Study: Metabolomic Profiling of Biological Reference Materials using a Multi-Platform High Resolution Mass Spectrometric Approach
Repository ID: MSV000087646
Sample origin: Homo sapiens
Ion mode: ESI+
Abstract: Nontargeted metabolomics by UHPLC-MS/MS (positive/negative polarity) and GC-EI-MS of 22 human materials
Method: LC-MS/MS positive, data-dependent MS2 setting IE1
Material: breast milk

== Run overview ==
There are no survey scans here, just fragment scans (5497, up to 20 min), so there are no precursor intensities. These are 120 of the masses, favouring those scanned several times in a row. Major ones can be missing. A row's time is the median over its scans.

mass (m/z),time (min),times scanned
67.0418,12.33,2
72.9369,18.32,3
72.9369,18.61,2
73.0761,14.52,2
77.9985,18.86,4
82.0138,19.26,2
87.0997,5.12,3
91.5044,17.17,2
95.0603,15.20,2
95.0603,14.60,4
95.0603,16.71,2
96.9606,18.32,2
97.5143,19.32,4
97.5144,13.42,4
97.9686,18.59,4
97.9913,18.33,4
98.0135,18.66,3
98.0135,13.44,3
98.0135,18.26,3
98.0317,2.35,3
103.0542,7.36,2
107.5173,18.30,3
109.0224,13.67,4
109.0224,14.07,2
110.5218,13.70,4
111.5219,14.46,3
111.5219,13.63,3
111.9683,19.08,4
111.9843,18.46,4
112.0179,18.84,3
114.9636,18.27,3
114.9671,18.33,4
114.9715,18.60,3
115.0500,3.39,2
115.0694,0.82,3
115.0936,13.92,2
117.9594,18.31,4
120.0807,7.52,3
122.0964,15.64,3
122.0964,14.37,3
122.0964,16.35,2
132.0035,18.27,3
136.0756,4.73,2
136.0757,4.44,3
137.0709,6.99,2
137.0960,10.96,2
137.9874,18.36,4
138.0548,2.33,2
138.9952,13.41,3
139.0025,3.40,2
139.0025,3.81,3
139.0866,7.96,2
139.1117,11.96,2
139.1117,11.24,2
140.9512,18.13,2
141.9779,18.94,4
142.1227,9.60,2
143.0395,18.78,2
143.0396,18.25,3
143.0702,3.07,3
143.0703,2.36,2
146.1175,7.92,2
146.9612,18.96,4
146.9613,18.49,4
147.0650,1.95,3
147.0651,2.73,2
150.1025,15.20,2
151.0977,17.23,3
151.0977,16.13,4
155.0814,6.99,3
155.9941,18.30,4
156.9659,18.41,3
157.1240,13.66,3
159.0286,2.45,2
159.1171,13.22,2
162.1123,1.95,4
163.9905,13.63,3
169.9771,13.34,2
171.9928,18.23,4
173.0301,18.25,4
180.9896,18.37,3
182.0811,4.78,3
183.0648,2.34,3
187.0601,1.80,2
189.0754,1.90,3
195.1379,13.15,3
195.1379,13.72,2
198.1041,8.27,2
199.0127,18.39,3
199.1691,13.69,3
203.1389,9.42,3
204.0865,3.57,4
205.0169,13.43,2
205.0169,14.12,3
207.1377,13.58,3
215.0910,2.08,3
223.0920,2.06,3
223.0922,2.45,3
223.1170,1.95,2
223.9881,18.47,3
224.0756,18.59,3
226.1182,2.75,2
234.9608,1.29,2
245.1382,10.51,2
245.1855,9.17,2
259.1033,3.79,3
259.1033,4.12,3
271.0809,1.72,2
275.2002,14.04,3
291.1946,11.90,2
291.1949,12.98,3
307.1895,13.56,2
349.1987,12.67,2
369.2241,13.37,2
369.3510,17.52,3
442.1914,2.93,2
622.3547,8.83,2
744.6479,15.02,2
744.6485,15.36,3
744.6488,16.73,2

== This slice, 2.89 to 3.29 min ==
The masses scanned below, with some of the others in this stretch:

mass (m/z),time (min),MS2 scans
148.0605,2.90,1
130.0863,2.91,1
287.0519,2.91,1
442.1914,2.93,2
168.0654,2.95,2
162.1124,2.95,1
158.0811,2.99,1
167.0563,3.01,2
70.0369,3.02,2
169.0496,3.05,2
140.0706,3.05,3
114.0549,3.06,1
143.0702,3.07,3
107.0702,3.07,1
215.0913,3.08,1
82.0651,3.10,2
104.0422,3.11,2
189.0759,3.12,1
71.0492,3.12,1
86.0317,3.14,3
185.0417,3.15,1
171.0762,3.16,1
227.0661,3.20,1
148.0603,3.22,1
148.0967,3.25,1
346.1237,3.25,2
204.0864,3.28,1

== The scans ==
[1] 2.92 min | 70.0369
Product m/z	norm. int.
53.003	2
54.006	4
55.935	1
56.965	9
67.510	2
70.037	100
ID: Tentative composition C4H5O+. What was isolated is the M+1 isotope of that ion.

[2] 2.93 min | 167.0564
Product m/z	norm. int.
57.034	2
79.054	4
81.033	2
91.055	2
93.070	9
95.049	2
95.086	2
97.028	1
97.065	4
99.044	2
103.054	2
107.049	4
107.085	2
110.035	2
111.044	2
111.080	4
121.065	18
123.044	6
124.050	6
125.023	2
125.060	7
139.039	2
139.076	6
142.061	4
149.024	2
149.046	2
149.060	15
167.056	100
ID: Tentative composition C6H7N4O2+. The call may need more than this one scan.

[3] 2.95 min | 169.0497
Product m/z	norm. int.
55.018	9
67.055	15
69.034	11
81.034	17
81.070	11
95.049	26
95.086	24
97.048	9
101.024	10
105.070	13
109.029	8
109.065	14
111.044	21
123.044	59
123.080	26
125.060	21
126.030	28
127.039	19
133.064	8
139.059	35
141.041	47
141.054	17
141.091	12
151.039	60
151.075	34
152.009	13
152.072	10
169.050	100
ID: Ion formula C8H9O4+; adduct and structure open.
Chance of each structure for C8H8O4 [M+H]+: Norcantharidin, O=C1OC(=O)C2C3CCC(O3)C12 (10%) | 2-hydroxy-5-methoxy-3-methylcyclohexa-2,5-diene-1,4-dione, COC1=CC(=O)C(O)=C(C)C1=O (7%) | 2-hydroxy-3-methoxy-5-methylcyclohexa-2,5-diene-1,4-dione, COC1=C(O)C(=O)C=C(C)C1=O (4%) | something else (79%)
Peak assignments: 169.050 = precursor | 151.039 = C8H7O3+ (loss of H2O) | 141.054 = C7H9O3+ (loss of CO) | 127.039 = C6H7O3+ (loss of C2H2O) | 125.060 = C7H9O2+ (loss of CO2) | 123.044 = C7H7O2+ (loss of CH2O2) | 111.044 = C6H7O2+ (loss of C2H2O2) | 109.029 = C6H5O2+ (loss of C2H4O2) | 101.024 = C4H5O3+ (loss of C4H4O) | 95.049 = C6H7O+ (loss of C2H2O3) | 81.070 = C6H9+ (loss of C2O4) | 81.034 = C5H5O+ (loss of C3H4O3) | 69.034 = C4H5O+ | 67.055 = C5H7+ | 55.018 = C3H3O+

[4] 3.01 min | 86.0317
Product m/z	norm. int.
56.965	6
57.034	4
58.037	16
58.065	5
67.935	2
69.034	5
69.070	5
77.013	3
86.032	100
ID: Ion formula C4H5O2+; adduct and structure open. What was isolated is the M+1 isotope of that ion.

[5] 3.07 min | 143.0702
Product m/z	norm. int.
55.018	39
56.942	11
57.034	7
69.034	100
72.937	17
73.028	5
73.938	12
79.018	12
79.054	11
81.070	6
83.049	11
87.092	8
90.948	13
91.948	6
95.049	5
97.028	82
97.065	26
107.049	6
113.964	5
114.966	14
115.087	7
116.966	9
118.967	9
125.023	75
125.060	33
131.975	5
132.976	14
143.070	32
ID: Ion formula C7H11O3+; adduct and structure open.
Peak assignments: 143.070 = precursor | 125.060 = C7H9O2+ (loss of H2O) | 107.049 = C7H7O+ (loss of 2 H2O) | 97.065 = C6H9O+ (loss of CH2O2) | 97.028 = C5H5O2+ (loss of C2H6O) | 95.049 = C6H7O+ (loss of CH4O2) | 83.049 = C5H7O+ (loss of C2H4O2) | 81.070 = C6H9+ (loss of CH2O3) | 79.054 = C6H7+ (loss of CH2O2 + H2O) | 79.018 = C5H3O+ | 73.028 = C3H5O2+ (loss of C4H6O) | 69.034 = C4H5O+ (loss of C3H6O2) | 57.034 = C3H5O+ (loss of C4H6O2) | 55.018 = C3H3O+ (loss of C4H8O2)

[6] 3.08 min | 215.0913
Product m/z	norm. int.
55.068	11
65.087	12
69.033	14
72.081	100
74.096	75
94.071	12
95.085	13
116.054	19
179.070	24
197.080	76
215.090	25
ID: Ion formula C10H15O5+; adduct and structure open. This ion alone may not settle the call.

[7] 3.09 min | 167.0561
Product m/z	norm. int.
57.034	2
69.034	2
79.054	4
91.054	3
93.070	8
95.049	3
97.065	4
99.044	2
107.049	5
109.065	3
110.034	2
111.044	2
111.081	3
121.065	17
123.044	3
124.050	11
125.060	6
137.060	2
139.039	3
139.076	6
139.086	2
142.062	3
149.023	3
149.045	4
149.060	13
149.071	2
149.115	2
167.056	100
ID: Tentative composition C6H7N4O2+. The call may need more than this one scan.

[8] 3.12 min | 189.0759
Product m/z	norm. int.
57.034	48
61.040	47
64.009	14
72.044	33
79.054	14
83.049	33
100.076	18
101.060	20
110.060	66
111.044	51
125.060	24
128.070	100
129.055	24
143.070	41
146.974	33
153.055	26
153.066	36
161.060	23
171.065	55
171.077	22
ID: Ion formula C8H13O5+; adduct and structure open. This ion alone may not settle the call.

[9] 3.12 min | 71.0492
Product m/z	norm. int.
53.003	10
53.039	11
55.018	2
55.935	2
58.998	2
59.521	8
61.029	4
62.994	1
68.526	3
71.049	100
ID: Tentative composition C4H7O+.

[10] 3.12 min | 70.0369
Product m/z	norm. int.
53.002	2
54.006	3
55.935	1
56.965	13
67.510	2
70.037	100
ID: Tentative composition C4H5O+. What was isolated is the M+1 isotope of that ion.

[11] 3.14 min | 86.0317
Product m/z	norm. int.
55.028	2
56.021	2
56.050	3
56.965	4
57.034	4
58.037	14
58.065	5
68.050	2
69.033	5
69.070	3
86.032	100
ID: Ion formula C4H5O2+; adduct and structure open. What was isolated is the M+1 isotope of that ion.

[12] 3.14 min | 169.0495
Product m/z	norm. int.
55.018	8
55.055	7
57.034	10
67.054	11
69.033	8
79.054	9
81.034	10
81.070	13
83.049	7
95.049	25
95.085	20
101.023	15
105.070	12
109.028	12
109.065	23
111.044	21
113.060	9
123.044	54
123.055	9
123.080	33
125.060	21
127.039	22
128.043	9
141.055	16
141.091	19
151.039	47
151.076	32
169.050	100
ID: C8H9O4+; most likely C8H8O4 as [M+H]+. No structure assigned.
Chance of each structure for C8H8O4 [M+H]+: Norcantharidin, O=C1OC(=O)C2C3CCC(O3)C12 (17%) | something else (83%)
Peak assignments: 169.050 = precursor | 151.039 = C8H7O3+ (loss of H2O) | 141.055 = C7H9O3+ (loss of CO) | 127.039 = C6H7O3+ (loss of C2H2O) | 125.060 = C7H9O2+ (loss of CO2) | 123.044 = C7H7O2+ (loss of CH2O2) | 113.060 = C6H9O2+ (loss of C2O2) | 111.044 = C6H7O2+ (loss of C2H2O2) | 109.028 = C6H5O2+ (loss of C2H4O2) | 101.023 = C4H5O3+ (loss of C4H4O) | 95.049 = C6H7O+ (loss of C2H2O3) | 83.049 = C5H7O+ (loss of C3H2O3) | 81.070 = C6H9+ (loss of C2O4) | 81.034 = C5H5O+ (loss of C3H4O3) | 79.054 = C6H7+ (loss of C2H2O4) | 69.033 = C4H5O+ | 67.054 = C5H7+ | 57.034 = C3H5O+ | 55.055 = C4H7+ | 55.018 = C3H3O+

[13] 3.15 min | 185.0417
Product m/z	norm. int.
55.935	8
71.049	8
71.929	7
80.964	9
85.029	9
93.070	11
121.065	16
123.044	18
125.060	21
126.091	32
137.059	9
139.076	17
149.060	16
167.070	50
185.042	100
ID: Tentative composition C6H10NaO5+. This ion alone may not settle the call.

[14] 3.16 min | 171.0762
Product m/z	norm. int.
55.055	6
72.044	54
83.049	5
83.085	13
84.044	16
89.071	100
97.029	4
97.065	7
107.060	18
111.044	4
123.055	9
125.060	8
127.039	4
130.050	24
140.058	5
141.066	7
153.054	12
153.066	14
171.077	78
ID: Ion formula C7H11N2O3+; adduct and structure open.
Peak assignments: 171.077 = precursor | 153.066 = C7H9N2O2+ (loss of H2O) | 141.066 = C6H9N2O2+ (loss of CH2O) | 130.050 = C5H8NO3+ (loss of C2H3N) | 123.055 = C6H7N2O+ (loss of CH4O2) | 107.060 = C6H7N2+ (loss of CH2O2 + H2O) | 97.065 = C6H9O+ (loss of CH2N2O2) | 89.071 = C3H9N2O+ (loss of C4H2O2) | 84.044 = C4H6NO+ (loss of C3H5NO2) | 83.085 = C6H11+ (loss of CN2O3) | 83.049 = C5H7O+ (loss of C2H4N2O2) | 72.044 = C3H6NO+ (loss of C4H5NO2) | 55.055 = C4H7+

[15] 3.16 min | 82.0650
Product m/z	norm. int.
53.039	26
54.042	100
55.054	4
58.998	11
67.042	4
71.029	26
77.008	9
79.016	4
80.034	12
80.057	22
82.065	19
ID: Tentative composition C5H8N+.

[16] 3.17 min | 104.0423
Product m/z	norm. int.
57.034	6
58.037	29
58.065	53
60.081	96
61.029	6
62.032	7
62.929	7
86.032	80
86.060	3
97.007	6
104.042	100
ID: Ion formula C4H7O3+; adduct and structure open. What was isolated is the M+1 isotope of that ion.

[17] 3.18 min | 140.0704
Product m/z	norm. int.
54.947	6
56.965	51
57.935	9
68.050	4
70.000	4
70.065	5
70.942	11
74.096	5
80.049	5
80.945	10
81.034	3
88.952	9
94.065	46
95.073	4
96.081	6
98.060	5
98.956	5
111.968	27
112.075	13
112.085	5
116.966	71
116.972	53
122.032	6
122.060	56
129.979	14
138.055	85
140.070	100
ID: Ion formula C7H10NO2+; adduct and structure open.

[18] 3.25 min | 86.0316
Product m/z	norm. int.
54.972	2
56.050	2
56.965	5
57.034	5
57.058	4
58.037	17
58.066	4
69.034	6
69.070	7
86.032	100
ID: Ion formula C4H5O2+; adduct and structure open. What was isolated is the M+1 isotope of that ion.

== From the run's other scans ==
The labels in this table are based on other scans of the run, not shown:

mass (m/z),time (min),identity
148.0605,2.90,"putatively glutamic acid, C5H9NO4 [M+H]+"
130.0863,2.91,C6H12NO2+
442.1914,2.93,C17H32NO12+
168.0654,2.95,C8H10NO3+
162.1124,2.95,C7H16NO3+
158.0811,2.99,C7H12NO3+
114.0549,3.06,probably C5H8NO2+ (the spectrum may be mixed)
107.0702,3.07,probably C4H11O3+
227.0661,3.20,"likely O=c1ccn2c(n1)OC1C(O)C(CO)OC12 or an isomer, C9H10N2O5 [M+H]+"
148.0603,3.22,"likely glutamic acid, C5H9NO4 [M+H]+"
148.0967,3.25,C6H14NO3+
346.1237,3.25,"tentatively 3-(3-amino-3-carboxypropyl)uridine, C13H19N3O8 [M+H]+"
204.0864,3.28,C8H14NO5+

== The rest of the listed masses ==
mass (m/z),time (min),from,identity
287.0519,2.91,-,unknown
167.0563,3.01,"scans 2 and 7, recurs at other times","tentatively C6H7N4O2+ (perhaps background, or a peak's tail)"
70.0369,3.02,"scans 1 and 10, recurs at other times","perhaps an isotope peak of C4H5O+ (perhaps background, or a peak's tail)"
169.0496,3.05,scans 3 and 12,probably C8H8O4 [M+H]+
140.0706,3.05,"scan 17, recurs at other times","probably C7H10NO2+ (perhaps background, or a peak's tail)"
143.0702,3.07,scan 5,C7H11O3+
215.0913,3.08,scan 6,probably C10H15O5+
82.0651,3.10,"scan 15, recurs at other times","tentatively C5H8N+ (perhaps background, or a peak's tail)"
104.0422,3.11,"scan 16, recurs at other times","perhaps an isotope peak of C4H7O3+ (perhaps background, or a peak's tail)"
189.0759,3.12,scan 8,probably C8H13O5+
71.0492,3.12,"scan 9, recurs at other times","tentatively C4H7O+ (perhaps background, or a peak's tail)"
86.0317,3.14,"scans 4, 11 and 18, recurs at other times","perhaps an isotope peak of C4H5O2+ (perhaps background, or a peak's tail)"
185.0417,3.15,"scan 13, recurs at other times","tentatively C6H10NaO5+ (perhaps background, or a peak's tail)"
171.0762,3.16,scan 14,C7H11N2O3+